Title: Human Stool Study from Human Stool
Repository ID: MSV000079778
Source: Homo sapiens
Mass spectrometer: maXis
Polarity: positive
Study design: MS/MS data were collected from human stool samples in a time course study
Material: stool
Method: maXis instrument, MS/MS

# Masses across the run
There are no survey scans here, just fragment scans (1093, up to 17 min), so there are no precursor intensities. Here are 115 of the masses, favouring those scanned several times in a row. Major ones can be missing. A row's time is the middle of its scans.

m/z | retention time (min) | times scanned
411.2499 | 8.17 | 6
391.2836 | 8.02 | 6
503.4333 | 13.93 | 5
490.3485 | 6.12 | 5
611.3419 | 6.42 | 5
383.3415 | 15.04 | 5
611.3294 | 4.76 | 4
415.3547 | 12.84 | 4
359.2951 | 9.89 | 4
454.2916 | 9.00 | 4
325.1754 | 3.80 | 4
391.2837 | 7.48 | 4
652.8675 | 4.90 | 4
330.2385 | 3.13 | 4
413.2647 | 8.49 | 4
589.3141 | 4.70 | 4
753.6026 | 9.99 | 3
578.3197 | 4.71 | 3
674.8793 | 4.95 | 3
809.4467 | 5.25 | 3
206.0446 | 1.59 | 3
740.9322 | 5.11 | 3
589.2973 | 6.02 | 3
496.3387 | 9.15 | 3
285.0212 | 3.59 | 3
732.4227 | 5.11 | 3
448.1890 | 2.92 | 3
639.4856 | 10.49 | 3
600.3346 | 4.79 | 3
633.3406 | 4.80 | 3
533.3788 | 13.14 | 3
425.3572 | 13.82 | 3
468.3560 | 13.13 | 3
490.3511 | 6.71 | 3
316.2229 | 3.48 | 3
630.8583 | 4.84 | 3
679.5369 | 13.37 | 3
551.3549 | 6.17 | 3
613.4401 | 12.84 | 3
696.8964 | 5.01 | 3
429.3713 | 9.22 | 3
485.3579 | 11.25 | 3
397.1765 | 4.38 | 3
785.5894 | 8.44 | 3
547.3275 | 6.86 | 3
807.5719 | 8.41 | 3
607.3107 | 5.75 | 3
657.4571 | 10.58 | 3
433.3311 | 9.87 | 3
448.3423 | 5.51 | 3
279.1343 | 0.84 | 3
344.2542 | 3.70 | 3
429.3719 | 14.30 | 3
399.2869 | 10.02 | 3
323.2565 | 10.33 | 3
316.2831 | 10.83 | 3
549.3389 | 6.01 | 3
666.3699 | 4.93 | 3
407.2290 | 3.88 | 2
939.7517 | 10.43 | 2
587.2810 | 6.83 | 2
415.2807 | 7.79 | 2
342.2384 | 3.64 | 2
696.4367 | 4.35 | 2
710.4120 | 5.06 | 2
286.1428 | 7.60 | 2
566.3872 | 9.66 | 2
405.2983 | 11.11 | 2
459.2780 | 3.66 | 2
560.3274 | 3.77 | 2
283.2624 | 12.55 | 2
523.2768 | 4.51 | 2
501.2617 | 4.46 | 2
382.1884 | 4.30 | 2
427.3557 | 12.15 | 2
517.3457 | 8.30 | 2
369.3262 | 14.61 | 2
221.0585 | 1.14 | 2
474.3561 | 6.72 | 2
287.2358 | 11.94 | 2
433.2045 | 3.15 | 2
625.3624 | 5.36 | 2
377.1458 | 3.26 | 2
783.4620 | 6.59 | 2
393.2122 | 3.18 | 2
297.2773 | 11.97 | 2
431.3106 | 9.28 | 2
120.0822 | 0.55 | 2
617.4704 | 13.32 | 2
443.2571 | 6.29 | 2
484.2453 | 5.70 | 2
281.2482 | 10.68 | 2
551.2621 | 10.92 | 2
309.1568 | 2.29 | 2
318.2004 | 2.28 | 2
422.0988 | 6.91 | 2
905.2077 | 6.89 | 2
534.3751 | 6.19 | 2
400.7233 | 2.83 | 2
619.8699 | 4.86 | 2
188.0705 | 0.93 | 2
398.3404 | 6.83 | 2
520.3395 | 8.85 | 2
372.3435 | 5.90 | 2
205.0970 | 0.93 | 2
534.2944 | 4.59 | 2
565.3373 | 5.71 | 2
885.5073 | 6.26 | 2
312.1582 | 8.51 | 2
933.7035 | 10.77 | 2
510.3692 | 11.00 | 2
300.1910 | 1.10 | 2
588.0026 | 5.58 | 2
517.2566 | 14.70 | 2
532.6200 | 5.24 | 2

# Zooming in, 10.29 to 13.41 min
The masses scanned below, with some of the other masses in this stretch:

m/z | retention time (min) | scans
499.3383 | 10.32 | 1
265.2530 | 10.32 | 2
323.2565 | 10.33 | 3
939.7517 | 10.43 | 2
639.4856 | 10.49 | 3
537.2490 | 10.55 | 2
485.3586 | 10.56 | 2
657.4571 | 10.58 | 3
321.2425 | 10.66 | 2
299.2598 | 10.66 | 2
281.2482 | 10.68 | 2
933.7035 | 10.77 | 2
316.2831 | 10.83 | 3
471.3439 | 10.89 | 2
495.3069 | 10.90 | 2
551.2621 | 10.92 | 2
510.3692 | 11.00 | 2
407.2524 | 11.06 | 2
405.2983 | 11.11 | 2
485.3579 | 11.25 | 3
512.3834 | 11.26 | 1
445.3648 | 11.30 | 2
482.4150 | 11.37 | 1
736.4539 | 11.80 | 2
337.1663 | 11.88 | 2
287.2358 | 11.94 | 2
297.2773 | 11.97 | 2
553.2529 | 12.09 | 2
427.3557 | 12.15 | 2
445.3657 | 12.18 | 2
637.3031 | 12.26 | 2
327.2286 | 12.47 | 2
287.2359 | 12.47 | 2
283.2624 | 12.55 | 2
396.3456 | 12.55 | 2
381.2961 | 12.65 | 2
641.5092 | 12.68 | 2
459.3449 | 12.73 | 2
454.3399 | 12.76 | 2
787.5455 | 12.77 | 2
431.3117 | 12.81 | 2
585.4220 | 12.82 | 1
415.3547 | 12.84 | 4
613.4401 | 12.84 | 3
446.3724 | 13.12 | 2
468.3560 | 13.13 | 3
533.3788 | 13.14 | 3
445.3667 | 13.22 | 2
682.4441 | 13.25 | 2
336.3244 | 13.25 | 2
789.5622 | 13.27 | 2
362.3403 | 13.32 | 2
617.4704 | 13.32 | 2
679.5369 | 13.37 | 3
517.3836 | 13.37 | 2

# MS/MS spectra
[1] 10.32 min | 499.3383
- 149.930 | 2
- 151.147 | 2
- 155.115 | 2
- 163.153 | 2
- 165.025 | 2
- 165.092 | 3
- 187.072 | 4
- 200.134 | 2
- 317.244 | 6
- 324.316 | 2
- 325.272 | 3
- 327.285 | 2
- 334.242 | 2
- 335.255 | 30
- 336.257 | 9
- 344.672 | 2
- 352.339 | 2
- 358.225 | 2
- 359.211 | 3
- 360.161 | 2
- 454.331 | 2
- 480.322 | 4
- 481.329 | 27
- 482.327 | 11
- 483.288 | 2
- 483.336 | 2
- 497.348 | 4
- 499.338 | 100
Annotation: C29H48NaO5+; most likely C29H48O5 as [M+Na]+. No structure assigned. Estimated probability 0.94.
Fragment ions:
151.147 = C11H19+
165.092 = C10H13O2+
187.072 = C10H12NaO2+
317.244 = C19H34NaO2+
335.255 = C19H36NaO3+
481.329 = C29H46NaO4+ (loss of H2O)
499.338 = precursor
Candidates for C29H48O5 [M+Na]+, with the chance of each:
20% CC1=C(C)C(=O)C(CCC(C)(O)CCCC(C)CCCC(C)CCCC(C)C(=O)O)=C(C)C1=O
14% Cc1c(C)c2c(c(C)c1O)CCC(C)(CCCC(C)CCCC(C)(O)CCCC(C)C(=O)O)O2 (in silico)
66% other

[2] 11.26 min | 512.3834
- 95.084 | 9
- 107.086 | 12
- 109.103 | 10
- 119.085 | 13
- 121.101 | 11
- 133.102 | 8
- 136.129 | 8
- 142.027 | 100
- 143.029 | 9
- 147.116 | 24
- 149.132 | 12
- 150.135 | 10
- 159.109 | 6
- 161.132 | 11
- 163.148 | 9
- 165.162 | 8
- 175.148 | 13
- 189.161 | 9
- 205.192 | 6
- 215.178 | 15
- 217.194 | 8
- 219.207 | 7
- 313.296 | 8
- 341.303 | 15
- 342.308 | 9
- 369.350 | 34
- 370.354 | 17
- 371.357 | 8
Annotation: Ion formula probably C29H55NO4P+. Estimated probability 0.57.
Fragment ions:
107.086 = C8H11+
119.085 = C9H11+
121.101 = C9H13+
133.102 = C10H13+
149.132 = C11H17+
161.132 = C12H17+
163.148 = C12H19+
175.148 = C13H19+
217.194 = C16H25+
369.350 = C27H45+

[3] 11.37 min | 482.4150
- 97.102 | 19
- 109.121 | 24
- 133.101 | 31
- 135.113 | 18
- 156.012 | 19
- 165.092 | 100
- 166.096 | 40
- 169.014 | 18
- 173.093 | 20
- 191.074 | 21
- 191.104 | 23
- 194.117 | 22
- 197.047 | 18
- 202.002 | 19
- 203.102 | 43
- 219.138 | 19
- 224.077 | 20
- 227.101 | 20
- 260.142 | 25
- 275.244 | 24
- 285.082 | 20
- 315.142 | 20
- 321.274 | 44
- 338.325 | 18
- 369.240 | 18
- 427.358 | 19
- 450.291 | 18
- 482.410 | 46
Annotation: Fragments with one fitting formula: 133.101 C10H13+, 97.102 C7H13+.

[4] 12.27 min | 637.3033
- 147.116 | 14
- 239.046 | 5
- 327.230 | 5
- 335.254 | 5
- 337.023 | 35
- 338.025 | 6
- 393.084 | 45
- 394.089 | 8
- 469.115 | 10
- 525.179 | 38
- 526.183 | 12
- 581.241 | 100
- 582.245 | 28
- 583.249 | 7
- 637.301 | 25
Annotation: Ion formula probably C33H51O8P2+. Estimated probability 0.58.
Fragment ions:
147.116 = C11H15+
393.084 = C15H23O8P2+
525.179 = C25H35O8P2+
581.241 = C29H43O8P2+ (loss of C4H8)
637.301 = precursor
Candidates for C33H50O8P2 [M+H]+, with the chance of each:
47% CC(C)(C)c1ccc(OP2(=O)OCC3(CO2)COP(=O)(Oc2ccc(C(C)(C)C)cc2C(C)(C)C)OC3)c(C(C)(C)C)c1
53% other

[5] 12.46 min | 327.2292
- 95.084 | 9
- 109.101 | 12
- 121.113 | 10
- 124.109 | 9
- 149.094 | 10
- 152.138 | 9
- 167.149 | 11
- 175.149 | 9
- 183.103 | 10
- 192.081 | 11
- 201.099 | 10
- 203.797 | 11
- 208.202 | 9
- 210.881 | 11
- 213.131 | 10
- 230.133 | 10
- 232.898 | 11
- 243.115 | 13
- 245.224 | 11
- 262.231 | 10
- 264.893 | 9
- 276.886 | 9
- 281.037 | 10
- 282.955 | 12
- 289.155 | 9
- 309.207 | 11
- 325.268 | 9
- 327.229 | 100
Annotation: Ion formula probably C20H32NaO2+. This scan alone may not settle the call.

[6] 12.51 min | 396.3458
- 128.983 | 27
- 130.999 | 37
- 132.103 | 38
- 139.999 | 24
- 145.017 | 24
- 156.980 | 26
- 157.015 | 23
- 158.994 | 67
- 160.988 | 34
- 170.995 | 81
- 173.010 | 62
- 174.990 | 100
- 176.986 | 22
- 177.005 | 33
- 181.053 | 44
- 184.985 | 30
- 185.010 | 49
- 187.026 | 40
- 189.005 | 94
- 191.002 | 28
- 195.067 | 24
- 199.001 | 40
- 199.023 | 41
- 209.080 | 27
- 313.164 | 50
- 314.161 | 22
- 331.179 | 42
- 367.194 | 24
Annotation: Ion formula probably C24H46NO3+. Some main peaks are unassigned, so the spectrum may be mixed.

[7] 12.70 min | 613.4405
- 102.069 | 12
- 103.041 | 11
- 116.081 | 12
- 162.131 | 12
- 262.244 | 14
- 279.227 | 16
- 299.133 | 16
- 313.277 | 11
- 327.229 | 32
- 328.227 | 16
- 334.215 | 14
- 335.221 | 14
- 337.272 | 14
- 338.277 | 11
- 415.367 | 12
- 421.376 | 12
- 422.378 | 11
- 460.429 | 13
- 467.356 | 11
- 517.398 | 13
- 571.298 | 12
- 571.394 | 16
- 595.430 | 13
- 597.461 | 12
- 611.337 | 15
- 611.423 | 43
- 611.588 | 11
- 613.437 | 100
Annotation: Neutral losses: H2O to 595.430, C3H6 to 571.394.

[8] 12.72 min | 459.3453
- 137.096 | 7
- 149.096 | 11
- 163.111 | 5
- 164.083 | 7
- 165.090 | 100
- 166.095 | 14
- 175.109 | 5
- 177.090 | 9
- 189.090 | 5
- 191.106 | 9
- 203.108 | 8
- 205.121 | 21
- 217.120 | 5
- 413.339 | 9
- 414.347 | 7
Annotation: C29H47O4+; most likely C29H46O4 as [M+H]+. No structure assigned. Estimated probability 0.70.
Fragment ions:
137.096 = C9H13O+
149.096 = C10H13O+
163.111 = C11H15O+
165.090 = C10H13O2+
177.090 = C11H13O2+
191.106 = C12H15O2+
203.108 = C13H15O2+
413.339 = C28H45O2+ (loss of CH2O2)
Candidates for C29H46O4 [M+H]+, with the chance of each:
14% CC(=CCCC(C)CCCC(C)CCCC1(C)CCc2c(C)c(O)c(C)c(C)c2O1)C(=O)O (in silico)
10% Cc1c(C)c2c(c(C=O)c1O)CCC(C)(C(=O)CCC(C)CCCC(C)CCCC(C)C)O2
76% other

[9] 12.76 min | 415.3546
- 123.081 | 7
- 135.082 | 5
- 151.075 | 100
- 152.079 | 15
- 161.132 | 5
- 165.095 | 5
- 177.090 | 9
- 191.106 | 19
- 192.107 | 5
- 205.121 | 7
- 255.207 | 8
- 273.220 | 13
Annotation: Ion formula probably C28H47O2+. Estimated probability 0.87.
Fragment ions:
123.081 = C8H11O+
151.075 = C9H11O2+
161.132 = C12H17+
177.090 = C11H13O2+
191.106 = C12H15O2+
205.121 = C13H17O2+
273.220 = C19H29O+
Candidates for C28H46O2 [M+H]+, with the chance of each:
28% CC(C)=CCCC(C)CCCC(C)CCCC1(C)CCc2cc(O)c(C)c(C)c2O1
13% CC(C)=CCCC(C)CCCC(C)CCCC1(C)CCc2c(C)c(O)cc(C)c2O1
59% other

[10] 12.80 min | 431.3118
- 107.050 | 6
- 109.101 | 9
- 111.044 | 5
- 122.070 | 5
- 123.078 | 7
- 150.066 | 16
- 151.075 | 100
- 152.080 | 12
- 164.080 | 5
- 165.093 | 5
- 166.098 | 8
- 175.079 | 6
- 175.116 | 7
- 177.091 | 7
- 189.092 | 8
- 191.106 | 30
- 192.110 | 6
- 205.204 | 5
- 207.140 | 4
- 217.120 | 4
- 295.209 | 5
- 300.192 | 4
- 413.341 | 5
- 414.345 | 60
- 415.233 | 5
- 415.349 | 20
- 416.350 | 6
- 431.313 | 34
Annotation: Ion formula probably C27H43O4+. The call may need more than this one scan. Estimated probability 0.55.
Fragment ions:
107.050 = C7H7O+
109.101 = C8H13+
111.044 = C6H7O2+
151.075 = C9H11O2+
177.091 = C11H13O2+
189.092 = C12H13O2+
191.106 = C12H15O2+
207.140 = C13H19O2+
431.313 = precursor
Candidates for C27H42O4 [M+H]+, with the chance of each:
12% 3beta-hydroxycholest-5-en-7-one-26-oate, CC(CCCC(C)C1CCC2C3C(=O)C=C4CC(O)CCC4(C)C3CCC12C)C(=O)O
88% other

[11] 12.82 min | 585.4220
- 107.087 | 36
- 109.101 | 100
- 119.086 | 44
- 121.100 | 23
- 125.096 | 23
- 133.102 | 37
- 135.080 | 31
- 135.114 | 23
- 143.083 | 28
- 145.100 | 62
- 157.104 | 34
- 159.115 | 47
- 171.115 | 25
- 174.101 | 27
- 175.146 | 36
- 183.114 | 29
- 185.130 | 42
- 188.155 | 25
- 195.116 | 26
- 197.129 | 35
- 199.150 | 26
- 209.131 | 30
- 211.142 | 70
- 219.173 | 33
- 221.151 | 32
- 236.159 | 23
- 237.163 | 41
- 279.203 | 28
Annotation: Fragments with one fitting formula: 133.102 C10H13+, 119.086 C9H11+, 109.101 C8H13+.

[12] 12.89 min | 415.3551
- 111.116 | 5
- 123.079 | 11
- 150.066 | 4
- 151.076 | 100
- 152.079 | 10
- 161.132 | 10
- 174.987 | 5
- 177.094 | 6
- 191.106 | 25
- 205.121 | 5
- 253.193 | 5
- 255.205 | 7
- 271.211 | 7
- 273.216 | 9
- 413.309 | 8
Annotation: Fragments with one fitting formula: 161.132 C12H17+. Tentative formulas, best first: C28H47O2+ 0.33.

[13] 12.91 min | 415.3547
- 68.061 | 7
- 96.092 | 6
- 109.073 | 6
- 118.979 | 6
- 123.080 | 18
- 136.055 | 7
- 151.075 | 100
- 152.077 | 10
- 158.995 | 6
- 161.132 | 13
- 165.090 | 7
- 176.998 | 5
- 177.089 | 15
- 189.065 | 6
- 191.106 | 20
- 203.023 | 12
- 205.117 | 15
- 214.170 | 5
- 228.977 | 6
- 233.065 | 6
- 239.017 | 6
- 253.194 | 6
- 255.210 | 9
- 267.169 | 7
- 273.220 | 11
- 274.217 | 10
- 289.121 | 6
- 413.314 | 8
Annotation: Ion formula probably C28H47O2+. This scan alone may not settle the call. Estimated probability 0.61.
Fragment ions:
123.080 = C8H11O+
151.075 = C9H11O2+
161.132 = C12H17+
191.106 = C12H15O2+
255.210 = C19H27+
273.220 = C19H29O+
Candidates for C28H46O2 [M+H]+, with the chance of each:
15% CC(C)=CCCC(C)CCCC(C)CCCC1(C)CCc2cc(O)c(C)c(C)c2O1
7% CC(C)=CCCC(C)CCCC(C)CCCC1(C)CCc2c(C)c(O)cc(C)c2O1
78% other

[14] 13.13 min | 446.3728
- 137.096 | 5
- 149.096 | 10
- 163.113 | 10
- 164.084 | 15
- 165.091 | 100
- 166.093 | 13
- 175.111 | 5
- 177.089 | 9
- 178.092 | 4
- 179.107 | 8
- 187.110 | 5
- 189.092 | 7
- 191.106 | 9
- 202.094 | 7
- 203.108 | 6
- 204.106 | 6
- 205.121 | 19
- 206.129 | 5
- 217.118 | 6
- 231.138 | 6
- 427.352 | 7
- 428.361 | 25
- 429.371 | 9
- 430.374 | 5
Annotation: Ion formula probably C29H49O3+. What was isolated is the M+1 isotope of that ion. Estimated probability 0.66.

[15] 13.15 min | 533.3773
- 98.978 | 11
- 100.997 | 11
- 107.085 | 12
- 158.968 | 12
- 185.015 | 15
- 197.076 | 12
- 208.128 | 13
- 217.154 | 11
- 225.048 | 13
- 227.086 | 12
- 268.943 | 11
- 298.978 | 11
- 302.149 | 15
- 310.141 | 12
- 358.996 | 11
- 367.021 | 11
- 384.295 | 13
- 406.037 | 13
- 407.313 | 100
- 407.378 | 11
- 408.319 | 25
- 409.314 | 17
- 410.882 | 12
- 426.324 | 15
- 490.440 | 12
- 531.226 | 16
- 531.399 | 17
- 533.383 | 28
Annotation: Fragments with one fitting formula: 107.085 C8H11+.

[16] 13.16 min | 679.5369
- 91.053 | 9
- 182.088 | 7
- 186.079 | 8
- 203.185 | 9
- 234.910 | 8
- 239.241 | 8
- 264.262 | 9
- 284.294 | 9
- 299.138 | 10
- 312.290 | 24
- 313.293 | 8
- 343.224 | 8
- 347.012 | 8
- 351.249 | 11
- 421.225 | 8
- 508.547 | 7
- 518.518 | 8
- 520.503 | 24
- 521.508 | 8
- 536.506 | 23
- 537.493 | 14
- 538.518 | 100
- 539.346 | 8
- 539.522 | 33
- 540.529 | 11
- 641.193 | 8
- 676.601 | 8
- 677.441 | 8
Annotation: A weak lead: PE-Cer 34:0;O3, C36H75N2O7P, [M+H]+. Estimated probability 0.58.
Fragment ions:
91.053 = C7H7+
284.294 = C18H38NO+
312.290 = C19H38NO2+
508.547 = C34H70NO+
536.506 = C34H66NO3+
538.518 = C34H68NO3+

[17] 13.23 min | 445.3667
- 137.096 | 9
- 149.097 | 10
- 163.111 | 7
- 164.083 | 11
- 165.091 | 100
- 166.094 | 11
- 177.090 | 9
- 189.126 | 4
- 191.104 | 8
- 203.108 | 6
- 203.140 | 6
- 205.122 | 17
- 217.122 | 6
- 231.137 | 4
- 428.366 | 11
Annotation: C29H49O3+; most likely C29H48O3 as [M+H]+. No structure assigned. Estimated probability 0.84.
Fragment ions:
137.096 = C9H13O+
149.097 = C10H13O+
164.083 = C10H12O2+•
165.091 = C10H13O2+
177.090 = C11H13O2+
203.108 = C13H15O2+
205.122 = C13H17O2+
217.122 = C14H17O2+
231.137 = C15H19O2+
428.366 = C29H48O2+•
Candidates for C29H48O3 [M+H]+, with the chance of each:
17% Cc1c(C)c2c(c(C)c1O)CC(=O)C(C)(CCCC(C)CCCC(C)CCCC(C)C)O2
6% Cc1c(C)c2c(c(C)c1O)CCC(C)(CCCC(C)CCCC(C)CCCC1(C)CO1)O2 (in silico)
77% other

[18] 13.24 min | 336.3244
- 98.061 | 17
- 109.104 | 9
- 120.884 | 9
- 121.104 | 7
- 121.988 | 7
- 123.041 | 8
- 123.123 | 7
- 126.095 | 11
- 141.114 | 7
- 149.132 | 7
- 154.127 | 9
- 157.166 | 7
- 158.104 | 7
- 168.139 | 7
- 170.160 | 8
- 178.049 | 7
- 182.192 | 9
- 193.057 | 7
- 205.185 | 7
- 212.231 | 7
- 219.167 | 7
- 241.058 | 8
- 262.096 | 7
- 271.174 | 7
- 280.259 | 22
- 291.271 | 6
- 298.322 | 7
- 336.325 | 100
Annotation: Composition C22H42NO+; not identified further. This scan alone may not settle the call.

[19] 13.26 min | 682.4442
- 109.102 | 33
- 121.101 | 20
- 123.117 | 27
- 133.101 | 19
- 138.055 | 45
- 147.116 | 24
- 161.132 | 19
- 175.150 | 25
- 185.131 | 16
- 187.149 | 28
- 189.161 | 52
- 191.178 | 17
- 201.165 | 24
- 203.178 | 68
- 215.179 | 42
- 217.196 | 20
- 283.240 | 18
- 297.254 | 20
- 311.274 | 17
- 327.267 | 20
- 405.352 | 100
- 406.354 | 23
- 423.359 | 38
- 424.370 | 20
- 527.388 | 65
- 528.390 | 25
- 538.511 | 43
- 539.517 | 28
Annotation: Tentatively 7-Epizucchini factor A, CC1(COC(=O)c2ccccc2)CCC2(C)CCC3(C)C4=C(CCC3(C)C2C1)C1(C)CCC(OC(=O)c2ccc(N)cc2)C(C)(C)C1CC4O or a related isomer (C44H59NO5, [M+H]+). Estimated probability 0.51.
Fragment ions:
109.102 = C8H13+
121.101 = C9H13+
123.117 = C9H15+
133.101 = C10H13+
138.055 = C7H8NO2+
161.132 = C12H17+
187.149 = C14H19+
201.165 = C15H21+
215.179 = C16H23+
217.196 = C16H25+
311.274 = C23H35+
327.267 = C23H35O+
405.352 = C30H45+
424.370 = C30H48O+•
527.388 = C37H51O2+
Candidates for C44H59NO5 [M+H]+, with the chance of each:
42% 7-Epizucchini factor A, CC1(COC(=O)c2ccccc2)CCC2(C)CCC3(C)C4=C(CCC3(C)C2C1)C1(C)CCC(OC(=O)c2ccc(N)cc2)C(C)(C)C1CC4O
58% other

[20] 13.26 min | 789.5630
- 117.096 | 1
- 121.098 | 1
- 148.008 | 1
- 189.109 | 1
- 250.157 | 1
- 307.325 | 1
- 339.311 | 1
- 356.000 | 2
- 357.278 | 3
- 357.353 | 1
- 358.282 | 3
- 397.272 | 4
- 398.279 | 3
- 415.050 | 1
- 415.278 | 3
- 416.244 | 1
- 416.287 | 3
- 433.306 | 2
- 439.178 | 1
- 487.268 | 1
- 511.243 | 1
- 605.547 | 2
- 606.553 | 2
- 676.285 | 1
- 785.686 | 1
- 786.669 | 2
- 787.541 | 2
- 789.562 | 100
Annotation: Ion formula probably C48H78NaO7+. This scan alone may not settle the call.

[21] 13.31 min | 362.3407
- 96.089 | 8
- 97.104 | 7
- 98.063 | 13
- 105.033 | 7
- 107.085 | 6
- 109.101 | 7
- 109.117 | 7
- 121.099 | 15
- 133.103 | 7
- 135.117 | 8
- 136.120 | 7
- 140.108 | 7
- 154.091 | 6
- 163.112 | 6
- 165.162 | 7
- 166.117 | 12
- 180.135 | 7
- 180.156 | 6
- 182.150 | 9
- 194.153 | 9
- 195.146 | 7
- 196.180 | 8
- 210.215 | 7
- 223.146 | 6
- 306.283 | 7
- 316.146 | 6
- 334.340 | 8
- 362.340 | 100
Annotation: Ion formula probably C24H44NO+. This scan alone may not settle the call.

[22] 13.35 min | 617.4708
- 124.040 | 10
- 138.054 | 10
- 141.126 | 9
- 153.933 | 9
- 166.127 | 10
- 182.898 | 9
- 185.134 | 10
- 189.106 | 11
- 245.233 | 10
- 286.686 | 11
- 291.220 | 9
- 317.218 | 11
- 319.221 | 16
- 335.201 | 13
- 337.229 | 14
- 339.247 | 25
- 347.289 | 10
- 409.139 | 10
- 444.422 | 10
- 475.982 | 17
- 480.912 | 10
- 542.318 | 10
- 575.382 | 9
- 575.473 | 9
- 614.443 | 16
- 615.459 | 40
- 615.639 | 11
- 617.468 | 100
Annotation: Fragments with one fitting formula: 124.040 C6H6NO2+.

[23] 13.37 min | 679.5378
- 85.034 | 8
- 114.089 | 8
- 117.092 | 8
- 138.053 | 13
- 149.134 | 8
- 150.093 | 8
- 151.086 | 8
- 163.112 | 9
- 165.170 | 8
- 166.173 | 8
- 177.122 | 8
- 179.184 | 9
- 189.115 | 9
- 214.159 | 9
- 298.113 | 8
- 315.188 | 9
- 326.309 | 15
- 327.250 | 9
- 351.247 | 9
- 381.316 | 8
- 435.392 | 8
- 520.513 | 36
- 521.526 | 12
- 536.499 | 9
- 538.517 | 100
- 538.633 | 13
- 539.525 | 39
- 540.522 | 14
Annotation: A weak lead: PE-Cer 34:0;O3, C36H75N2O7P, [M+H]+. This scan alone may not settle the call. Estimated probability 0.58.
Fragment ions:
149.134 = C11H17+
151.086 = C8H11N2O+
163.112 = C11H15O+
214.159 = C15H20N+
381.316 = C20H46O4P+
520.513 = C34H66NO2+
538.517 = C34H68NO3+

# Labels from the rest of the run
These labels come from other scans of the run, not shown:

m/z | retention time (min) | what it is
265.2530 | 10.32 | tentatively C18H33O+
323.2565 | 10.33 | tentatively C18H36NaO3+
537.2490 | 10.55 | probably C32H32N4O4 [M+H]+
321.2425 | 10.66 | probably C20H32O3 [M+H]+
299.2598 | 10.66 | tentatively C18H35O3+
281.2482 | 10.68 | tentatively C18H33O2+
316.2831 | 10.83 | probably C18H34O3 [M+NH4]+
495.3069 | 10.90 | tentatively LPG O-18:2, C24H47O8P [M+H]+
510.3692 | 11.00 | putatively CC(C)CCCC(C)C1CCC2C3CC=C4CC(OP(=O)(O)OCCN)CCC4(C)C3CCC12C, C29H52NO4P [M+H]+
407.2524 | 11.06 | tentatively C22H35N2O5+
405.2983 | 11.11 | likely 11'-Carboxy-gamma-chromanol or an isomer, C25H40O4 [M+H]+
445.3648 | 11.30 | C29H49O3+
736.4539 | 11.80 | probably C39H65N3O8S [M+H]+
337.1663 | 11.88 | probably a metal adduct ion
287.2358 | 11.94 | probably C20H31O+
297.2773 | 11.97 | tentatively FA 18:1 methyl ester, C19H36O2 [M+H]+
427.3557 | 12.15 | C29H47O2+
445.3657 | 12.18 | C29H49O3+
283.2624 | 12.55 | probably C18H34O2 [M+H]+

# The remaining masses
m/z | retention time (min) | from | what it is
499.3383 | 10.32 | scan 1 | probably C29H48O5 [M+Na]+
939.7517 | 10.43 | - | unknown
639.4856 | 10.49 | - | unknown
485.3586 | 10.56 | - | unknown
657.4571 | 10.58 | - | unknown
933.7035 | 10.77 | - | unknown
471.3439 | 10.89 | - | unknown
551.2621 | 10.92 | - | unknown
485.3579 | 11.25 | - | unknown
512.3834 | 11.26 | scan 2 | tentatively C29H55NO4P+
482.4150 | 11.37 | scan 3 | unknown
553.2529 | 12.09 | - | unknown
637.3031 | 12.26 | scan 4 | tentatively C33H51O8P2+
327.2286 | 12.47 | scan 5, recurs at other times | tentatively C20H32NaO2+ (perhaps background, or a peak's tail)
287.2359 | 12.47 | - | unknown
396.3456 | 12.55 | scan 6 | tentatively C24H46NO3+ (the spectrum may be mixed)
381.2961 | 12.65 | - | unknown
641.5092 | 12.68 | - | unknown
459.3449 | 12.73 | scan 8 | probably C29H46O4 [M+H]+
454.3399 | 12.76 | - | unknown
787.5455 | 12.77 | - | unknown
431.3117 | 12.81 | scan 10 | tentatively C27H43O4+
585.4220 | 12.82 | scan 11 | unknown
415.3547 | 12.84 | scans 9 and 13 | tentatively C28H47O2+
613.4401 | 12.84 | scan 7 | unknown
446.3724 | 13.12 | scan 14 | perhaps an isotope peak of C29H49O3+
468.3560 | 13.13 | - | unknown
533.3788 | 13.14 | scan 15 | unknown
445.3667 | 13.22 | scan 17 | probably C29H48O3 [M+H]+
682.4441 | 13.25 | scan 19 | tentatively 7-Epizucchini factor A or an isomer, C44H59NO5 [M+H]+
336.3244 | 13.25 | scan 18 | probably C22H42NO+
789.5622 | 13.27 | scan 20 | tentatively C48H78NaO7+
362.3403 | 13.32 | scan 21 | tentatively C24H44NO+
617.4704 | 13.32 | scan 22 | unknown
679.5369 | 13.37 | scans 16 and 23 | tentatively PE-Cer 34:0;O3, C36H75N2O7P [M+H]+
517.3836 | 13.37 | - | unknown